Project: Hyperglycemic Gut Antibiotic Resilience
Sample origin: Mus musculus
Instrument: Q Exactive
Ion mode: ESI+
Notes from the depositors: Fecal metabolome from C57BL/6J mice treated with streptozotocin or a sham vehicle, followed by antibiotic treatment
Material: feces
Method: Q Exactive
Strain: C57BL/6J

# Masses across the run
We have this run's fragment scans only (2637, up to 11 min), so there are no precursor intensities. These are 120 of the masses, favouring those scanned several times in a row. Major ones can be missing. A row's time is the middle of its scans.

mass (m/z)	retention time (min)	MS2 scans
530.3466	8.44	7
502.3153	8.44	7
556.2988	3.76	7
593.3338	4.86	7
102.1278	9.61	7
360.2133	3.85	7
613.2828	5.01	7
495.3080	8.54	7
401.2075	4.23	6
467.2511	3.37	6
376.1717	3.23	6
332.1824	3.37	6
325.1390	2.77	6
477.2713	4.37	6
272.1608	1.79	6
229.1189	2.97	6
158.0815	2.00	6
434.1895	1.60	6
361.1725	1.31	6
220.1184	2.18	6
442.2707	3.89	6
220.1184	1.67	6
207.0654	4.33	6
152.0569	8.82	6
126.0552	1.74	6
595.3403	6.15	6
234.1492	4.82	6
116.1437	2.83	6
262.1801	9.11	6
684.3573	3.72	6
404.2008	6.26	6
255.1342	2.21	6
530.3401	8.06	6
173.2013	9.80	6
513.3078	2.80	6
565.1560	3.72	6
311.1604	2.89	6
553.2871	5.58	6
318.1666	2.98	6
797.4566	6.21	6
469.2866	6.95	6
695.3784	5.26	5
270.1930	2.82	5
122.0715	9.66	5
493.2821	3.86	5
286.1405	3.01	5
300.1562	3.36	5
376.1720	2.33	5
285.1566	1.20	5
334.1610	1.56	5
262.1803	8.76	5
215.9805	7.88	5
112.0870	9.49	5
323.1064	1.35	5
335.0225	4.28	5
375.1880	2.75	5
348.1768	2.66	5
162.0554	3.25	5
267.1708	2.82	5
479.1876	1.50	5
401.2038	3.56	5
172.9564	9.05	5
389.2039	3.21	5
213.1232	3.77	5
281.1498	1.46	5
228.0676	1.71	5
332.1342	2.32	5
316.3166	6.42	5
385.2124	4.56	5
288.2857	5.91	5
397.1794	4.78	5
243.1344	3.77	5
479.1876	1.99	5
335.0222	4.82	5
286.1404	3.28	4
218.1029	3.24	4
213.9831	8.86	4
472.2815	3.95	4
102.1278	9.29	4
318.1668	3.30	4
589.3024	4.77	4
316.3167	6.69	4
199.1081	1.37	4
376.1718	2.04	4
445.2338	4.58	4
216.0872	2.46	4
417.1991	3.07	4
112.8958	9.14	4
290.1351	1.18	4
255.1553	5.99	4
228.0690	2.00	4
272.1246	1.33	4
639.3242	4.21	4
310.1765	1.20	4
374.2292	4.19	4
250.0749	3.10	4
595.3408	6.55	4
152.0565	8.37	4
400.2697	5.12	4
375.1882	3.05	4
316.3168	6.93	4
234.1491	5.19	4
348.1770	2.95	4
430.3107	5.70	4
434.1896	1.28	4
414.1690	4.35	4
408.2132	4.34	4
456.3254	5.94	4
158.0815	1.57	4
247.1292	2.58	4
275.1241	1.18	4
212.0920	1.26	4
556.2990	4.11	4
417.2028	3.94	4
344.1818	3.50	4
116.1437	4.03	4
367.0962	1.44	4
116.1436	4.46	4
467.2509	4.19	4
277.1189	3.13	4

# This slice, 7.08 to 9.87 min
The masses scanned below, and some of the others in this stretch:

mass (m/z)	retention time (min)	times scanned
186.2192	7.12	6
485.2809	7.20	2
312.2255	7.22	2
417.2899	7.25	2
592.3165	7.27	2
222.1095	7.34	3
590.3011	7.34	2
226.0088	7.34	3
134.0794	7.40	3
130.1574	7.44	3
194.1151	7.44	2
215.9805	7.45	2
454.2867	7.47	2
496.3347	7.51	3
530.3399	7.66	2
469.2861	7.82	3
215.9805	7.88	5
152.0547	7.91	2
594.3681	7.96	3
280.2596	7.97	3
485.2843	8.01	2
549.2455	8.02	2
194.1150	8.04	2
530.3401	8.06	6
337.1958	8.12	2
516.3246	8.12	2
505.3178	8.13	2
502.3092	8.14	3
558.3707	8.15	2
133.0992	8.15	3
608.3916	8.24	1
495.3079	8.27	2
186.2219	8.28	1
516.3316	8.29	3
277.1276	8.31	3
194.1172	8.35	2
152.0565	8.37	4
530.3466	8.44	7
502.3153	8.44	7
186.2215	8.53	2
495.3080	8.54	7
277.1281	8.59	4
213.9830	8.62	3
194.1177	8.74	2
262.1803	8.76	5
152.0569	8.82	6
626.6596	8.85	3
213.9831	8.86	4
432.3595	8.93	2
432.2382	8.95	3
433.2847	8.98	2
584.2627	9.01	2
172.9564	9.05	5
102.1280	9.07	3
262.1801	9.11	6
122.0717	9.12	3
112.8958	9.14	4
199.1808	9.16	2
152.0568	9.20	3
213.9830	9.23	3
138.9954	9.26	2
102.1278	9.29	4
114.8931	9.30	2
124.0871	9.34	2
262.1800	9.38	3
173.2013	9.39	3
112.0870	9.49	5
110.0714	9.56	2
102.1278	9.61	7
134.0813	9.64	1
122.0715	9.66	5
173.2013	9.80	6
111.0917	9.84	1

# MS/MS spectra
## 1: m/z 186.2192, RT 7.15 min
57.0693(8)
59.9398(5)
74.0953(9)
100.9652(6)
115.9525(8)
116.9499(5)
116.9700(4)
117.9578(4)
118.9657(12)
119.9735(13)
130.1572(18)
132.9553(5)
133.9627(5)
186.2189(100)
Losses from the precursor: C4H8 to 130.1572. Low-mass fragments fit 57.0693 C4H9+.

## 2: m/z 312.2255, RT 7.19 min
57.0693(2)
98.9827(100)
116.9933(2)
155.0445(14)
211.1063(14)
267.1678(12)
Losses from the precursor: C2H7N to 267.1678.

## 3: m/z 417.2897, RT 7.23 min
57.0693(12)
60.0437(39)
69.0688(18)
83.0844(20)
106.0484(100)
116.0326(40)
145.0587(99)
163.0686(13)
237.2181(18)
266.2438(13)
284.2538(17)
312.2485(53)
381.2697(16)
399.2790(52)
Losses from the precursor: H2O to 399.2790. Low-mass fragments fit 57.0693 C4H9+.

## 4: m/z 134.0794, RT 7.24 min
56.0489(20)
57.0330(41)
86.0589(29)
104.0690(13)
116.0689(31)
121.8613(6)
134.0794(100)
Losses from the precursor: H2O to 116.0689, CH2O to 104.0690. Low-mass fragments fit 57.0330 C3H5O+.

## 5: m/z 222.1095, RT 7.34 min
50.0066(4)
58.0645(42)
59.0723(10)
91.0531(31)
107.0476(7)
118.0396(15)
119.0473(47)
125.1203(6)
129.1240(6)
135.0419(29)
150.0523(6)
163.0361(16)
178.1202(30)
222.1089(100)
Losses from the precursor: CO2 to 178.1202, C3H9N to 163.0361.

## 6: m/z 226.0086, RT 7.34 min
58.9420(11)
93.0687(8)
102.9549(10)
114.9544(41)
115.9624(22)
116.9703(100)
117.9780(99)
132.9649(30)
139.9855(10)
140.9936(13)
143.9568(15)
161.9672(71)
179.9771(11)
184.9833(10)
Reads as inorganic or metal-containing ion.

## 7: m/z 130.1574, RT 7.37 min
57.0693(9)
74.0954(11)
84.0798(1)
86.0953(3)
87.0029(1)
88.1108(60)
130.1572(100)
Losses from the precursor: C3H6 to 88.1108, C4H8 to 74.0954. Low-mass fragments fit 57.0693 C4H9+.

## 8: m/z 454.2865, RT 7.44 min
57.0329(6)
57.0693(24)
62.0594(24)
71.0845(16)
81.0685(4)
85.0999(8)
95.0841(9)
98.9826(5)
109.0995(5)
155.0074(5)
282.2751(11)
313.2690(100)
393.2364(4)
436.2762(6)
Low-mass fragments fit 57.0693 C4H9+, 57.0329 C3H5O+.

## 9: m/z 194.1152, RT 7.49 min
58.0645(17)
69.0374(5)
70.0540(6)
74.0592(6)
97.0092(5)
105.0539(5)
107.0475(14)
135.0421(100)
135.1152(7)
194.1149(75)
Losses from the precursor: C3H9N to 135.0421. Low-mass fragments fit 58.0645 C3H8N+.

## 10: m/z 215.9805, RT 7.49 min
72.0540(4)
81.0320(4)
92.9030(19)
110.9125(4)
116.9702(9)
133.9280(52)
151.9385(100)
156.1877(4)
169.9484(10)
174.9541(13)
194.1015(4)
Reads as inorganic or metal-containing ion.

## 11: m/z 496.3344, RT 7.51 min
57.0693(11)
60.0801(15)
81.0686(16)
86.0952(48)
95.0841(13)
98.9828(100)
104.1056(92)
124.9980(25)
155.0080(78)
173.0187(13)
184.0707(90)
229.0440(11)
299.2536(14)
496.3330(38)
Low-mass fragments fit 57.0693 C4H9+.

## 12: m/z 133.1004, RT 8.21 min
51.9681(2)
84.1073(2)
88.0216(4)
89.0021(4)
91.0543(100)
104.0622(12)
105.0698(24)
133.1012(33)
The ion is C10H13+.

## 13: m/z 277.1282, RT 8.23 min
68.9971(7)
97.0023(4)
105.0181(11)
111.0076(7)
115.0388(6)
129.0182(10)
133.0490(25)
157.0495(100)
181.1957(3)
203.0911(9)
Triethyl citrate, C12H20O7, [M+H]+, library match (level 2). SMILES CCOC(=O)CC(O)(CC(=O)OCC)C(=O)OCC Regioisomers cannot be ruled out by MS2.

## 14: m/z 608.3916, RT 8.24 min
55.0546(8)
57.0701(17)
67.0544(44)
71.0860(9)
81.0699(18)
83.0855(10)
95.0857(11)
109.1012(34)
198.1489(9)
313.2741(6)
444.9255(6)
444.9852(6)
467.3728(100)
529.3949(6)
The ion is C30H59NO9P+.

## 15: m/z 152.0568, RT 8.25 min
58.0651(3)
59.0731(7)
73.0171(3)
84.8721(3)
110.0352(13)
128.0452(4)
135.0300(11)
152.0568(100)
The ion is C5H6N5O+.

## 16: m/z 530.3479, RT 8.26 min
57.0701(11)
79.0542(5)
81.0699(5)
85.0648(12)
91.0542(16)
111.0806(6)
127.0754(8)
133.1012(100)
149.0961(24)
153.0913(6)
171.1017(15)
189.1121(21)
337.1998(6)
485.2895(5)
The ion is C31H48NO6+. Class: Benzene and substituted derivatives.

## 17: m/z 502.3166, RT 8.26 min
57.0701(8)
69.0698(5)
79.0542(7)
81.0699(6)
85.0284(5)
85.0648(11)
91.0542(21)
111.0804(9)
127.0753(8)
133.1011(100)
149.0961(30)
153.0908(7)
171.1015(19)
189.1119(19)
Level 3: C29H40O6 | [M+NH4]+ | c1cc(CCC)ccc1C1OC(C(O)CO)C2OC(c3ccc(CCC)cc3)OC(CCC)C2O1 or isomer

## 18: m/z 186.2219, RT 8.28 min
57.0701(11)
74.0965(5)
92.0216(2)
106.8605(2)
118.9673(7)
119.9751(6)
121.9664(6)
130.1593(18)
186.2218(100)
The ion is C12H28N+. Class: Organonitrogen compounds.

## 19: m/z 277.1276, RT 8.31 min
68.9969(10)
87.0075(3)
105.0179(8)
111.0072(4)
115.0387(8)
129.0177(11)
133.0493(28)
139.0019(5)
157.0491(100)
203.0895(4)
[M+H]+, C12H20O7, CCOC(=O)CC(O)(CC(=O)OCC)C(=O)OCC, Triethyl citrate [level 2]

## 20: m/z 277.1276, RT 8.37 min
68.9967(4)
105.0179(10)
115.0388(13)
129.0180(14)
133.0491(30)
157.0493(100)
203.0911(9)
[M+H]+ of Triethyl citrate (C12H20O7); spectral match. CCOC(=O)CC(O)(CC(=O)OCC)C(=O)OCC Stereochemistry is not determined.

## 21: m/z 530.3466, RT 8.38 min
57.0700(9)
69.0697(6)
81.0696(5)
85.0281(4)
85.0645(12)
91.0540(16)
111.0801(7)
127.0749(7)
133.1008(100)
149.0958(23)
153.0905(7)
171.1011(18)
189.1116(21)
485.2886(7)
Ion C31H48NO6+, likely [M+NH4]+ of C31H44O6; structure open.

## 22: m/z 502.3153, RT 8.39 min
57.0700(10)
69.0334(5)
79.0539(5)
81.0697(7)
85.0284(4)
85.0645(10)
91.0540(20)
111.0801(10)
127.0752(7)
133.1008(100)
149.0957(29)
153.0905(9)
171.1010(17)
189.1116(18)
[M+NH4]+ of C29H40O6; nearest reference CCCc1ccc(C2OC(C(O)CO)C3OC(c4ccc(CCC)cc4)OC(CCC)C3O2)cc1, or a close isomer.

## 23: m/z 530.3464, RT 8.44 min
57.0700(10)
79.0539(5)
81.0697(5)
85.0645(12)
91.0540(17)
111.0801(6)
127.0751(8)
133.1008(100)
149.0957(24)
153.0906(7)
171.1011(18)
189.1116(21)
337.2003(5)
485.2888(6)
Ion C31H48NO6+, likely [M+NH4]+ of C31H44O6; structure open.

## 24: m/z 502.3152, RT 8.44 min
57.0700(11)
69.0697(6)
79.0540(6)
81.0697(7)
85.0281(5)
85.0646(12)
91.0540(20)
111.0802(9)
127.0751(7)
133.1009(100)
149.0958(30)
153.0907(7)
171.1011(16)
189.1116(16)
Level 3: C29H40O6 | [M+NH4]+ | c1cc(CCC)ccc1C1OC(CCC)C2OC(c3ccc(CCC)cc3)OC(C(O)CO)C2O1 or isomer

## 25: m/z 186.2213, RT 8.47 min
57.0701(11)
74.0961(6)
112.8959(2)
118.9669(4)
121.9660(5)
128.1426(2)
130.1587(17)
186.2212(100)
The ion is C12H28N+. Class: Organonitrogen compounds.

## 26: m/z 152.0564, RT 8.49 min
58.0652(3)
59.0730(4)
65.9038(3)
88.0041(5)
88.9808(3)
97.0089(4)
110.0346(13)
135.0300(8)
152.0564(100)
The ion is C5H6N5O+.

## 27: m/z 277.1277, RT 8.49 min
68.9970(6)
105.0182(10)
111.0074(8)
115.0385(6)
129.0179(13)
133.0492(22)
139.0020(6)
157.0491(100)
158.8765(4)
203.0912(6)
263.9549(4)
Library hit: Triethyl citrate; C12H20O7; [M+H]+; CCOC(=O)CC(O)(CC(=O)OCC)C(=O)OCC.

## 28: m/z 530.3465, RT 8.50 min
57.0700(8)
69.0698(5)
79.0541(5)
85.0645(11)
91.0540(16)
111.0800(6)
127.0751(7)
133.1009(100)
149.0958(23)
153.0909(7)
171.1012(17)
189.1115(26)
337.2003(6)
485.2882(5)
Ion C31H48NO6+, likely [M+NH4]+ of C31H44O6; structure open.

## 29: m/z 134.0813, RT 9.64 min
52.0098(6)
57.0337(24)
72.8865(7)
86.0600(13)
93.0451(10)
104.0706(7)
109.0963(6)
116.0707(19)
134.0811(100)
Ion C5H12NO3+, likely [M+H]+ of C5H11NO3; structure open.

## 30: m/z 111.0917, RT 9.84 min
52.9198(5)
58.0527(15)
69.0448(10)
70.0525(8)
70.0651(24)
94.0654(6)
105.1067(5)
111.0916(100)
The ion is C6H11N2+.

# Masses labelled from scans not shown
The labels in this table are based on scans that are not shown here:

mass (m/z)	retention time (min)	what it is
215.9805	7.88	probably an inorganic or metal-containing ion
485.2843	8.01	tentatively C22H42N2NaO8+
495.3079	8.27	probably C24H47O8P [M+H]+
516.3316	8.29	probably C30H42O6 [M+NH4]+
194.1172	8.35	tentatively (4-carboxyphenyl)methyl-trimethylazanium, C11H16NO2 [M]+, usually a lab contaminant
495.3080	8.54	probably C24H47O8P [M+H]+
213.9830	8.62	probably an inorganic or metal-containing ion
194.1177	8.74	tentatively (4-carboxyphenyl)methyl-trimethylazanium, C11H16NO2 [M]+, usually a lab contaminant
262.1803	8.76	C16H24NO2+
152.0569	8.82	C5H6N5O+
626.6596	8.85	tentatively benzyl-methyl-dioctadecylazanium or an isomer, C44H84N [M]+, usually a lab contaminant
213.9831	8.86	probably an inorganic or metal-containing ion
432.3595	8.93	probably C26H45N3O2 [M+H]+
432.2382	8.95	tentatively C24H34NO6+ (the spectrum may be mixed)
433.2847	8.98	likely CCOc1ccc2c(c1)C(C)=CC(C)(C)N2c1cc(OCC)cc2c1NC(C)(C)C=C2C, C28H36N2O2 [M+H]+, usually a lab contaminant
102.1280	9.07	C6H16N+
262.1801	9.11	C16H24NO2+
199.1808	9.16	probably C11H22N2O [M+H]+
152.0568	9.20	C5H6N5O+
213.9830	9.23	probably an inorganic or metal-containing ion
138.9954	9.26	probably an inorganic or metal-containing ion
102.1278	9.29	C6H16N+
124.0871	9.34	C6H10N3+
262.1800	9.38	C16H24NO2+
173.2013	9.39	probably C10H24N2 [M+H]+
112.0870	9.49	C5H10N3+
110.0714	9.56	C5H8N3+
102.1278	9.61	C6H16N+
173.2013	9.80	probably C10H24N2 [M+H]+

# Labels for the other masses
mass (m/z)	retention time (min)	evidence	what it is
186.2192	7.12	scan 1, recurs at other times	unlabelled (perhaps background, or a peak's tail)
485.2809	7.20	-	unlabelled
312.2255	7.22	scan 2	unlabelled
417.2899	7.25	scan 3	unlabelled
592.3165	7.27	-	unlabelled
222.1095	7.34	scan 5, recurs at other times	unlabelled (perhaps background, or a peak's tail)
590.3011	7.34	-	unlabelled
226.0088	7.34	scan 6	probably an inorganic or metal-containing ion
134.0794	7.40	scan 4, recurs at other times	unlabelled (perhaps background, or a peak's tail)
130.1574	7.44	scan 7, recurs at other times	unlabelled (perhaps background, or a peak's tail)
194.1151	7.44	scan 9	unlabelled
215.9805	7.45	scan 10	probably an inorganic or metal-containing ion
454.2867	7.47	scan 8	unlabelled
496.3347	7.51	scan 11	unlabelled
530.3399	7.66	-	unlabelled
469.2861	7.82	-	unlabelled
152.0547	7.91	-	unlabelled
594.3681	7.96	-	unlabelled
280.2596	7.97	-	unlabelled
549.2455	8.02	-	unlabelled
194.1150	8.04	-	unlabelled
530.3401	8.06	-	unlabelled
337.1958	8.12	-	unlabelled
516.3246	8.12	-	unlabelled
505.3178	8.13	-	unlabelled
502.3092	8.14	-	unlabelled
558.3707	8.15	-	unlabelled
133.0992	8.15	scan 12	C10H13+
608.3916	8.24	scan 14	C30H59NO9P+
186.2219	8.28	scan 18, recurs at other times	C12H28N+ (perhaps background, or a peak's tail)
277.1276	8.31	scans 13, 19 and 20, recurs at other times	putatively Triethyl citrate, C12H20O7 [M+H]+, usually a lab contaminant (perhaps background, or a peak's tail)
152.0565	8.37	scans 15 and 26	C5H6N5O+
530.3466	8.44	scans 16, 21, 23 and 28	probably C31H44O6 [M+NH4]+
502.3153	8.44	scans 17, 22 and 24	tentatively CCCc1ccc(C2OC(C(O)CO)C3OC(c4ccc(CCC)cc4)OC(CCC)C3O2)cc1 or an isomer, C29H40O6 [M+NH4]+
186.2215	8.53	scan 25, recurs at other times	C12H28N+ (perhaps background, or a peak's tail)
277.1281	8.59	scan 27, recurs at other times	putatively Triethyl citrate, C12H20O7 [M+H]+, usually a lab contaminant (perhaps background, or a peak's tail)
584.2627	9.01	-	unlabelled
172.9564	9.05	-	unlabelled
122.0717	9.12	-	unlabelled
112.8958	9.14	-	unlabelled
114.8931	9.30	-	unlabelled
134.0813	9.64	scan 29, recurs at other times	probably C5H11NO3 [M+H]+ (perhaps background, or a peak's tail)
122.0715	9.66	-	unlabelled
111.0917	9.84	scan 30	C6H11N2+